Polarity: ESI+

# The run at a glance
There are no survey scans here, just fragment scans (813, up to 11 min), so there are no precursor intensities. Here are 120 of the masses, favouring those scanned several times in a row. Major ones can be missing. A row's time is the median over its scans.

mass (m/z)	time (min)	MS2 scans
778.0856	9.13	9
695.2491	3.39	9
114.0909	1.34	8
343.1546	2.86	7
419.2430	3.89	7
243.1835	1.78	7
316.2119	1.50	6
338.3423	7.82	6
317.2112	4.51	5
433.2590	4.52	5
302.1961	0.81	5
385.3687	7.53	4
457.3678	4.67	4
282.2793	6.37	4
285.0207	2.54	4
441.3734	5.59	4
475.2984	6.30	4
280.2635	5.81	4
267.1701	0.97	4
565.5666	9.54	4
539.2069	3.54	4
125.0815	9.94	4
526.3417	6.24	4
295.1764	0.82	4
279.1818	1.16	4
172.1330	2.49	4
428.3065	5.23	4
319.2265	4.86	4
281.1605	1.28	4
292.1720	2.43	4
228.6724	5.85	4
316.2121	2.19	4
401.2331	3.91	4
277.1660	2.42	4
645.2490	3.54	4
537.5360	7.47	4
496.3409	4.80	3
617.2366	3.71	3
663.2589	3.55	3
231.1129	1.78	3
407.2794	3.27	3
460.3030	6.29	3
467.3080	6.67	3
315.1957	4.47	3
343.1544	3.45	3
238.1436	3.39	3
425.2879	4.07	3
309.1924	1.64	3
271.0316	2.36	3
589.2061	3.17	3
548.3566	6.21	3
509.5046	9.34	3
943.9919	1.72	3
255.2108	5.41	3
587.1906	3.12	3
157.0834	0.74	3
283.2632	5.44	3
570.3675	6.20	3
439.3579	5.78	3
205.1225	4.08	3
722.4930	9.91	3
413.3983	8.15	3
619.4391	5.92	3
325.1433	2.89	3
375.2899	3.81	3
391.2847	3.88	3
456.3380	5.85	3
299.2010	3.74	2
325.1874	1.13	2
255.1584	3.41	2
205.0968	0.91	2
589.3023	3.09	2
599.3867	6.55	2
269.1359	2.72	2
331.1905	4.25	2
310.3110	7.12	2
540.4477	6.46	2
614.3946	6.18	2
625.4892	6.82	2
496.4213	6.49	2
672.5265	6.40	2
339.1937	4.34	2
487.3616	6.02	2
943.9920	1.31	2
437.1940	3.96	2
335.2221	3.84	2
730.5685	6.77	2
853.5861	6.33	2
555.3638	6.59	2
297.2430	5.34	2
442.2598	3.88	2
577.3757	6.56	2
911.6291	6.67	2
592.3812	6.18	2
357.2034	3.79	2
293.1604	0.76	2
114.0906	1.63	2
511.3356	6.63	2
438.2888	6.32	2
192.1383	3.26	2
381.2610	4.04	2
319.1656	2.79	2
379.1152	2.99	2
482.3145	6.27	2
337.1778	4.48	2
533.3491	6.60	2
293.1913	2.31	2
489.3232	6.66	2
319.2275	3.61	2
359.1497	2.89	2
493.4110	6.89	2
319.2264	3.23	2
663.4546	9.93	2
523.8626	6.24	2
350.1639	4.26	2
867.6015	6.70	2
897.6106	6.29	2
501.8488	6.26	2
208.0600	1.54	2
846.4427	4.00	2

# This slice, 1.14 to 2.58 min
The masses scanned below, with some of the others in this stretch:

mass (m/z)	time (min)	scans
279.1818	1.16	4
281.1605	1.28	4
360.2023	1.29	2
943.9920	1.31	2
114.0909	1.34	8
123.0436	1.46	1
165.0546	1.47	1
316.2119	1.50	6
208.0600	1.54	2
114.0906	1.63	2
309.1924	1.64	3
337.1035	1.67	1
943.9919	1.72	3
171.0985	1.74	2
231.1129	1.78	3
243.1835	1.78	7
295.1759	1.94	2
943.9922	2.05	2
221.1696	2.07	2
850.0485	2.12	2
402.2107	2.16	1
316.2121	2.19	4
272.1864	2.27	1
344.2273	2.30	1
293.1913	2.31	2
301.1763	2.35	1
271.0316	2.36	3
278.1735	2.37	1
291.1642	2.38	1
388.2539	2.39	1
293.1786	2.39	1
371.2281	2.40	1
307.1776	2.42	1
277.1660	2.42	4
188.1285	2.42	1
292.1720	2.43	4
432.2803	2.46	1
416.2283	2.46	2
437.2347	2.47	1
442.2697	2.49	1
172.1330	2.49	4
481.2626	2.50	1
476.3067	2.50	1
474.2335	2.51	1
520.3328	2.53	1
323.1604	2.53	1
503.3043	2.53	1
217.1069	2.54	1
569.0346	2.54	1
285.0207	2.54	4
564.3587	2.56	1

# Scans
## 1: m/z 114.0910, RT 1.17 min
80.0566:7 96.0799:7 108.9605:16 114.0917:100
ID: Best ion formula, uncertain: C6H12NO+. A better scan would help confirm this.

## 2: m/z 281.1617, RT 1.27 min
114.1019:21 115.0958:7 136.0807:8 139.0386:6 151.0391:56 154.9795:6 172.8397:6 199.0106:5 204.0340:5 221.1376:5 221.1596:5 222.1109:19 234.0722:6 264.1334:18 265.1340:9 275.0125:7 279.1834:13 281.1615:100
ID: Tentative formulas, best first: C13H21N4O3+, score 0.25. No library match.

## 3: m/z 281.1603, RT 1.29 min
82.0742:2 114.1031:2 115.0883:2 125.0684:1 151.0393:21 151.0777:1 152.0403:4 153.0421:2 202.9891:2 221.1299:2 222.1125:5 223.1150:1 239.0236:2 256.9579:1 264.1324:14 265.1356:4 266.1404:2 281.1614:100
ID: Best ion formula, uncertain: C13H21N4O3+.
Fragment ions: 281.1614 C13H21N4O3+ (precursor) | 222.1125 C12H16NO3+ | 151.0393 C8H7O3+ | 114.1031 C5H12N3+

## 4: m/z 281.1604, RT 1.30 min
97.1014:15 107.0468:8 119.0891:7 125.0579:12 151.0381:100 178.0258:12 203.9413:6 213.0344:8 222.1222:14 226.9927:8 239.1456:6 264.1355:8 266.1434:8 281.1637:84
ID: Tentative formulas, best first: C13H21N4O3+, score 0.76. The first would be C13H20N4O3 as [M+H]+. Under C13H21N4O3+: peaks explained: 151.0381 C8H7O3+, 97.1014 C7H13+. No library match.

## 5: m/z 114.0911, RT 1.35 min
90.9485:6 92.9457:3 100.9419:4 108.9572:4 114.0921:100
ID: Best ion formula, uncertain: C6H12NO+.

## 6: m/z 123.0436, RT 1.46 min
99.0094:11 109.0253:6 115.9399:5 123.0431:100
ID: Best ion formula, uncertain: C7H7O2+. A better scan would help confirm this.

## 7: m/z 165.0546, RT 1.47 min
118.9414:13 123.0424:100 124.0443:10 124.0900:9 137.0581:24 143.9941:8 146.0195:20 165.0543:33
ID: Ion formula C9H9O3+; adduct and structure open. A better scan would help confirm this. Much of the strong signal is not assigned to this ion.

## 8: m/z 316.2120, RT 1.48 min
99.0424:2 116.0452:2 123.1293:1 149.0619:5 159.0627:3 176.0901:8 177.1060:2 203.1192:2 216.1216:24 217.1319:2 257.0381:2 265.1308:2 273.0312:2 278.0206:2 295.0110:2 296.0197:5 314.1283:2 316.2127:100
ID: Best ion formula, uncertain: C16H30NO5+. A better scan would help confirm this.

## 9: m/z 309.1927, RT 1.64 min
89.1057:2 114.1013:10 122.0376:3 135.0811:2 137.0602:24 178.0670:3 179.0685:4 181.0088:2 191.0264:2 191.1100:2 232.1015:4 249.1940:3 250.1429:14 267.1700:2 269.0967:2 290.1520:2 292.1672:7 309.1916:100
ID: C15H25N4O3+; most likely C15H24N4O3 as [M+H]+. No structure assigned. A better scan would help confirm this.
Fragment ions: 309.1916 C15H25N4O3+ (precursor) | 267.1700 C14H23N2O3+ | 250.1429 C14H20NO3+ | 179.0685 C8H9N3O2+• | 137.0602 C8H9O2+ | 135.0811 C9H11O+

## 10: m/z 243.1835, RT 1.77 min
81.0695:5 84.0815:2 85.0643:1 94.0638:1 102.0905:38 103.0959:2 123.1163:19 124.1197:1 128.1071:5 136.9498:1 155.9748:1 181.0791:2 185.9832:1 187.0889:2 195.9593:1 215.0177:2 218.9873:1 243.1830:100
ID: By mass alone: 128.1071 C7H14NO+, 123.1163 C9H15+, 81.0695 C6H9+. Formula: undetermined. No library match.

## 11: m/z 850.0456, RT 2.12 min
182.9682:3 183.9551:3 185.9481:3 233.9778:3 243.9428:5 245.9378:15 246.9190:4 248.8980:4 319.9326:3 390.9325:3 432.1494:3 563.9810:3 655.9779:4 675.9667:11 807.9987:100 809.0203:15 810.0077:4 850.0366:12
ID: Best ion formula, uncertain: C36H25KN7O10S3+.
Fragment ions: 850.0366 C36H25KN7O10S3+ (precursor) | 809.0203 C34H22KN6O10S3+ | 807.9987 C33H19KN7O10S3+ | 243.9428 C4H3KN3O5S+

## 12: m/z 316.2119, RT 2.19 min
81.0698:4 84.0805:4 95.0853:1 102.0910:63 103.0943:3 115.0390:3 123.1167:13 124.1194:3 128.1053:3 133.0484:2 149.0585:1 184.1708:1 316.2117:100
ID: C16H30NO5+; most likely C16H29NO5 as [M+H]+. No structure assigned.
Fragment ions: 316.2117 C16H30NO5+ (precursor) | 123.1167 C9H15+ | 115.0390 C5H7O3+ | 102.0910 C5H12NO+ | 84.0805 C5H10N+ | 81.0698 C6H9+
Structure candidates for C16H29NO5 [M+H]+, most likely first: COC(=O)CCC(=O)OCCN1C(C)(C)CC(O)CC1(C)C: 11% | CC1(C)CC(OC(=O)CCCC(=O)O)CC(C)(C)N1CCO (in silico): 3% | COC(=O)CCC(=O)OC1CC(C)(C)N(CCO)C(C)(C)C1 (in silico): 3% | something else: 83%

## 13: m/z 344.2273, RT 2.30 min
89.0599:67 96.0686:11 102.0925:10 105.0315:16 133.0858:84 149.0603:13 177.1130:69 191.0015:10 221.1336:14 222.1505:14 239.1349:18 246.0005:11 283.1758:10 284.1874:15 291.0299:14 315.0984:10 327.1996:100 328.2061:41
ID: Losses from the precursor: NH3 to 327.1996. By mass alone: 133.0858 C6H13O3+, 89.0599 C4H9O2+. Formula: undetermined. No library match.

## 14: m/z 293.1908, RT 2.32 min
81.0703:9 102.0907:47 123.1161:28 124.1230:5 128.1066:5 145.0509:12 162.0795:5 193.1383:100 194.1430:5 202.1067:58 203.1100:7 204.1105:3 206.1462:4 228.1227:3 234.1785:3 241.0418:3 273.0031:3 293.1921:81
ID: By mass alone: 123.1161 C9H15+, 81.0703 C6H9+. Formula: undetermined. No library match.

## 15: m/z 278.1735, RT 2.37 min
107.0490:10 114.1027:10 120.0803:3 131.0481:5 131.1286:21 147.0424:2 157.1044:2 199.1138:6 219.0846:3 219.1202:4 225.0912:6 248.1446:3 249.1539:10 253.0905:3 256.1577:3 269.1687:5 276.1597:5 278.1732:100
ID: By mass alone: 131.1286 C5H15N4+, 120.0803 C8H10N+, 114.1027 C5H12N3+, 107.0490 C7H7O+. Formula: undetermined. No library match.

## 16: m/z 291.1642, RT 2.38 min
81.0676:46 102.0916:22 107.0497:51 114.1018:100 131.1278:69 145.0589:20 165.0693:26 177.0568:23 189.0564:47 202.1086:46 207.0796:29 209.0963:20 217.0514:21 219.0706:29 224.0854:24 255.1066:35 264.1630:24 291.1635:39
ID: By mass alone: 102.0916 C5H12NO+. Formula: undetermined. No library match.

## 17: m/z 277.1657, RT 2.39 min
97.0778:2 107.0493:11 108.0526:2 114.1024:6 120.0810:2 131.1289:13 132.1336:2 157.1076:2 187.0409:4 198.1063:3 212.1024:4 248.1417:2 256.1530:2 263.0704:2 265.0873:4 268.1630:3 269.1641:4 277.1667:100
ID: By mass alone: 131.1289 C5H15N4+, 120.0810 C8H10N+, 114.1024 C5H12N3+. Formula: undetermined. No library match.

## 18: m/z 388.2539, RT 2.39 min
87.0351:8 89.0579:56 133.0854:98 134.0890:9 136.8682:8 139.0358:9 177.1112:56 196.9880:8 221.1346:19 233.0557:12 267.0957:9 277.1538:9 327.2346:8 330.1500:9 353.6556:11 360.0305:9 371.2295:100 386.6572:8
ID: Formula: undetermined. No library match.

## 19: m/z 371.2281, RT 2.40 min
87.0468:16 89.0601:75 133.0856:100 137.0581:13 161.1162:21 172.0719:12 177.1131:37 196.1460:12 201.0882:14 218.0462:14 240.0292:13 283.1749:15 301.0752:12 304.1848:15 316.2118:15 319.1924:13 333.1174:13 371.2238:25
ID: By mass alone: 89.0601 C4H9O2+. Formula: undetermined. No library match.

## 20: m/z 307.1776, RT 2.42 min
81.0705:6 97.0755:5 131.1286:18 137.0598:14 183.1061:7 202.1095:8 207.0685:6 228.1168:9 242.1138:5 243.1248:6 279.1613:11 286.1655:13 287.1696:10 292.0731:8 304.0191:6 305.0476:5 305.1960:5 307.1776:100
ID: By mass alone: 131.1286 C5H15N4+, 97.0755 C5H9N2+, 81.0705 C6H9+. Formula: undetermined. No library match.

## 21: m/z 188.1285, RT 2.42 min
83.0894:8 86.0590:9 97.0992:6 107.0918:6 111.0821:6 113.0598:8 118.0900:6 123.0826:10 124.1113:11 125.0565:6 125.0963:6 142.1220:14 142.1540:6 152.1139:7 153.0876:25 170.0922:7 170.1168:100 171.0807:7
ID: C9H18NO3+; most likely C9H17NO3 as [M+H]+. No structure assigned.
Fragment ions: 170.1168 C9H16NO2+ | 142.1220 C8H16NO+ | 125.0963 C8H13O+ | 124.1113 C8H14N+ | 113.0598 C6H9O2+ | 86.0590 C4H8NO+
Structure candidates for C9H17NO3 [M+H]+, most likely first: 3-(2-amino-2-oxoethyl)-5-methylhexanoic acid, CC(C)CC(CC(N)=O)CC(=O)O: 10% | something else: 90%

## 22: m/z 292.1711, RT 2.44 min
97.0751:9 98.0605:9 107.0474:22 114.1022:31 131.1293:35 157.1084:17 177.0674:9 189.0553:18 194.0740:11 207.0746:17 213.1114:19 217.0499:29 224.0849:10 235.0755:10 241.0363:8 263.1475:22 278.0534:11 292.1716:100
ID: By mass alone: 157.1084 C6H13N4O+, 131.1293 C5H15N4+, 98.0605 C5H8NO+. Formula: undetermined. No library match.

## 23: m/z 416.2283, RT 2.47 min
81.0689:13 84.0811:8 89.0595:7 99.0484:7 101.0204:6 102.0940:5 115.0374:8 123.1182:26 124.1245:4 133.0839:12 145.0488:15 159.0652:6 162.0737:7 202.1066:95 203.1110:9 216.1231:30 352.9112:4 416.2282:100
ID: By mass alone: 159.0652 C7H11O4+, 89.0595 C4H9O2+, 84.0811 C5H10N+. Formula: undetermined. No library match.

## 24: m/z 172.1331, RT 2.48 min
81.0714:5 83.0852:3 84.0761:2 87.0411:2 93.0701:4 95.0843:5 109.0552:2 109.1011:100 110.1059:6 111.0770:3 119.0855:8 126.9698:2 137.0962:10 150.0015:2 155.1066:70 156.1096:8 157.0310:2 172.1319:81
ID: C9H18NO2+; most likely C9H14O2 as [M+NH4]+. No structure assigned.
Fragment ions: 172.1319 C9H18NO2+ (precursor) | 155.1066 C9H15O2+ | 137.0962 C9H13O+ | 119.0855 C9H11+ | 109.1011 C8H13+

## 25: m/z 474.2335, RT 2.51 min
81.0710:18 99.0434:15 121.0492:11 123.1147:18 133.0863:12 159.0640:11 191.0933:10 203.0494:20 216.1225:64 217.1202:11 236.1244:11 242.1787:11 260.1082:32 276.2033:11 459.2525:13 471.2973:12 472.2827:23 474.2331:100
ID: By mass alone: 133.0863 C6H13O3+. Formula: undetermined. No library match.

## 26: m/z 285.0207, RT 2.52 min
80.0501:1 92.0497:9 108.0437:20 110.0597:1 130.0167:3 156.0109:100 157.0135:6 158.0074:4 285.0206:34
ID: Sulfachloropyridazine, C10H9ClN4O2S, [M+H]+, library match (level 2). SMILES Nc1ccc(S(=O)(=O)Nc2ccc(Cl)nn2)cc1 Could also be Sulfaclozine (Nc1ccc(S(=O)(=O)Nc2cncc(Cl)n2)cc1).
Fragment ions: 285.0206 C10H10ClN4O2S+ (precursor) | 156.0109 C6H6NO2S+ | 130.0167 C4H5ClN3+ | 110.0597 C6H8NO+ | 108.0437 C6H6NO+ | 92.0497 C6H6N+

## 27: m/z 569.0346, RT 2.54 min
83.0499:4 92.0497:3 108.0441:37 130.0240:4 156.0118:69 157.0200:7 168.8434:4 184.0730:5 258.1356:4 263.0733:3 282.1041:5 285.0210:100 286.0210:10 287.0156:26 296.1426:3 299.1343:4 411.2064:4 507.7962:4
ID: Elutes with scan 26, and together they fit one molecule, C10H9ClN4O2S, as [M+H]+ there and [2M+H]+ here. The ion is then C20H19Cl2N8O4S2+.
Fragment ions: 157.0200 C3H10ClN2OS+ | 156.0118 C6H6NO2S+ | 130.0240 C3H4N3O3+ | 108.0441 C6H6NO+

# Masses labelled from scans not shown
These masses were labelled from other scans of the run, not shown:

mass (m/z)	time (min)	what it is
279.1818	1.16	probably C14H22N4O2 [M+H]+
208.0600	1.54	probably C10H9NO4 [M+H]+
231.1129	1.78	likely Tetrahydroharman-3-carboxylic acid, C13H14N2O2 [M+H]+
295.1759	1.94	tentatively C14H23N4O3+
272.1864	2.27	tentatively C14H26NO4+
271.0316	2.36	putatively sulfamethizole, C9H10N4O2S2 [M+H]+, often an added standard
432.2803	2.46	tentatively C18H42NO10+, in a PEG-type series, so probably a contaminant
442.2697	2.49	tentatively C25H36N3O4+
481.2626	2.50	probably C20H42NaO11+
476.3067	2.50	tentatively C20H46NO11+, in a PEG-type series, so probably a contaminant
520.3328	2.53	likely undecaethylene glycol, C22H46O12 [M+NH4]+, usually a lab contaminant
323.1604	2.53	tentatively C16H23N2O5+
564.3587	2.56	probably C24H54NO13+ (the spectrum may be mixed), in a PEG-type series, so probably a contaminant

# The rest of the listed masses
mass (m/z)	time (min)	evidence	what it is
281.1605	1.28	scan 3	tentatively C13H21N4O3+
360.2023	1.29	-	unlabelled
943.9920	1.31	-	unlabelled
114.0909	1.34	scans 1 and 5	tentatively C6H12NO+
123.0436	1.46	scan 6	tentatively C7H7O2+
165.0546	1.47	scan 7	probably C9H9O3+ (the spectrum may be mixed)
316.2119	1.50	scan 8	tentatively C16H30NO5+
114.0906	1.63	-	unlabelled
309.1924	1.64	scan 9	probably C15H24N4O3 [M+H]+
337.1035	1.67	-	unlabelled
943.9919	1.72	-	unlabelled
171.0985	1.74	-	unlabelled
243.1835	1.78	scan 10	unlabelled
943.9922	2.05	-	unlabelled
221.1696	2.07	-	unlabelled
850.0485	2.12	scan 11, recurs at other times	tentatively C36H25KN7O10S3+ (perhaps background, or a peak's tail)
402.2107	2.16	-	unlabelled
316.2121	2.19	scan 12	probably C16H29NO5 [M+H]+
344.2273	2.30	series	probably a PEG-type polymer or detergent, in a series 44.026 Da apart in neutral mass
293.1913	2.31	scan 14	unlabelled
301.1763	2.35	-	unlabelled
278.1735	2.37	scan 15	unlabelled
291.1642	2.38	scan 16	unlabelled
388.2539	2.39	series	probably a PEG-type polymer or detergent, in a series 44.026 Da apart in neutral mass
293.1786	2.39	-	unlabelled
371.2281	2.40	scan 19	unlabelled
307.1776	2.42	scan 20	unlabelled
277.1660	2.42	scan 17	unlabelled
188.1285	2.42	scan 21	probably C9H17NO3 [M+H]+
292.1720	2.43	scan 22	unlabelled
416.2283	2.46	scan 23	unlabelled
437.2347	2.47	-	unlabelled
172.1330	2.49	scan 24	probably C9H14O2 [M+NH4]+
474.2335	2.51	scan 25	unlabelled
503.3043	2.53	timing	probably [M+H]+ of the molecule that gives 520.3328 (likely undecaethylene glycol), usually a lab contaminant
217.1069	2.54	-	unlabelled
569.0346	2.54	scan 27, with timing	probably [2M+H]+ of the molecule that gives 285.0207 (putatively Sulfachloropyridazine or an isomer), often an added standard
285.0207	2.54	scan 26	putatively Sulfachloropyridazine or an isomer, C10H9ClN4O2S [M+H]+, often an added standard

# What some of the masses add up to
- At 2.53 min, 2 masses probably come from one molecule, likely undecaethylene glycol (C22H46O12), usually a lab contaminant: 520.3328 [M+NH4]+ and 503.3043 [M+H]+.
- At 2.54 min, 2 masses probably come from one molecule, putatively Sulfachloropyridazine or an isomer (C10H9ClN4O2S), often an added standard: 285.0207 [M+H]+ and 569.0346 [2M+H]+.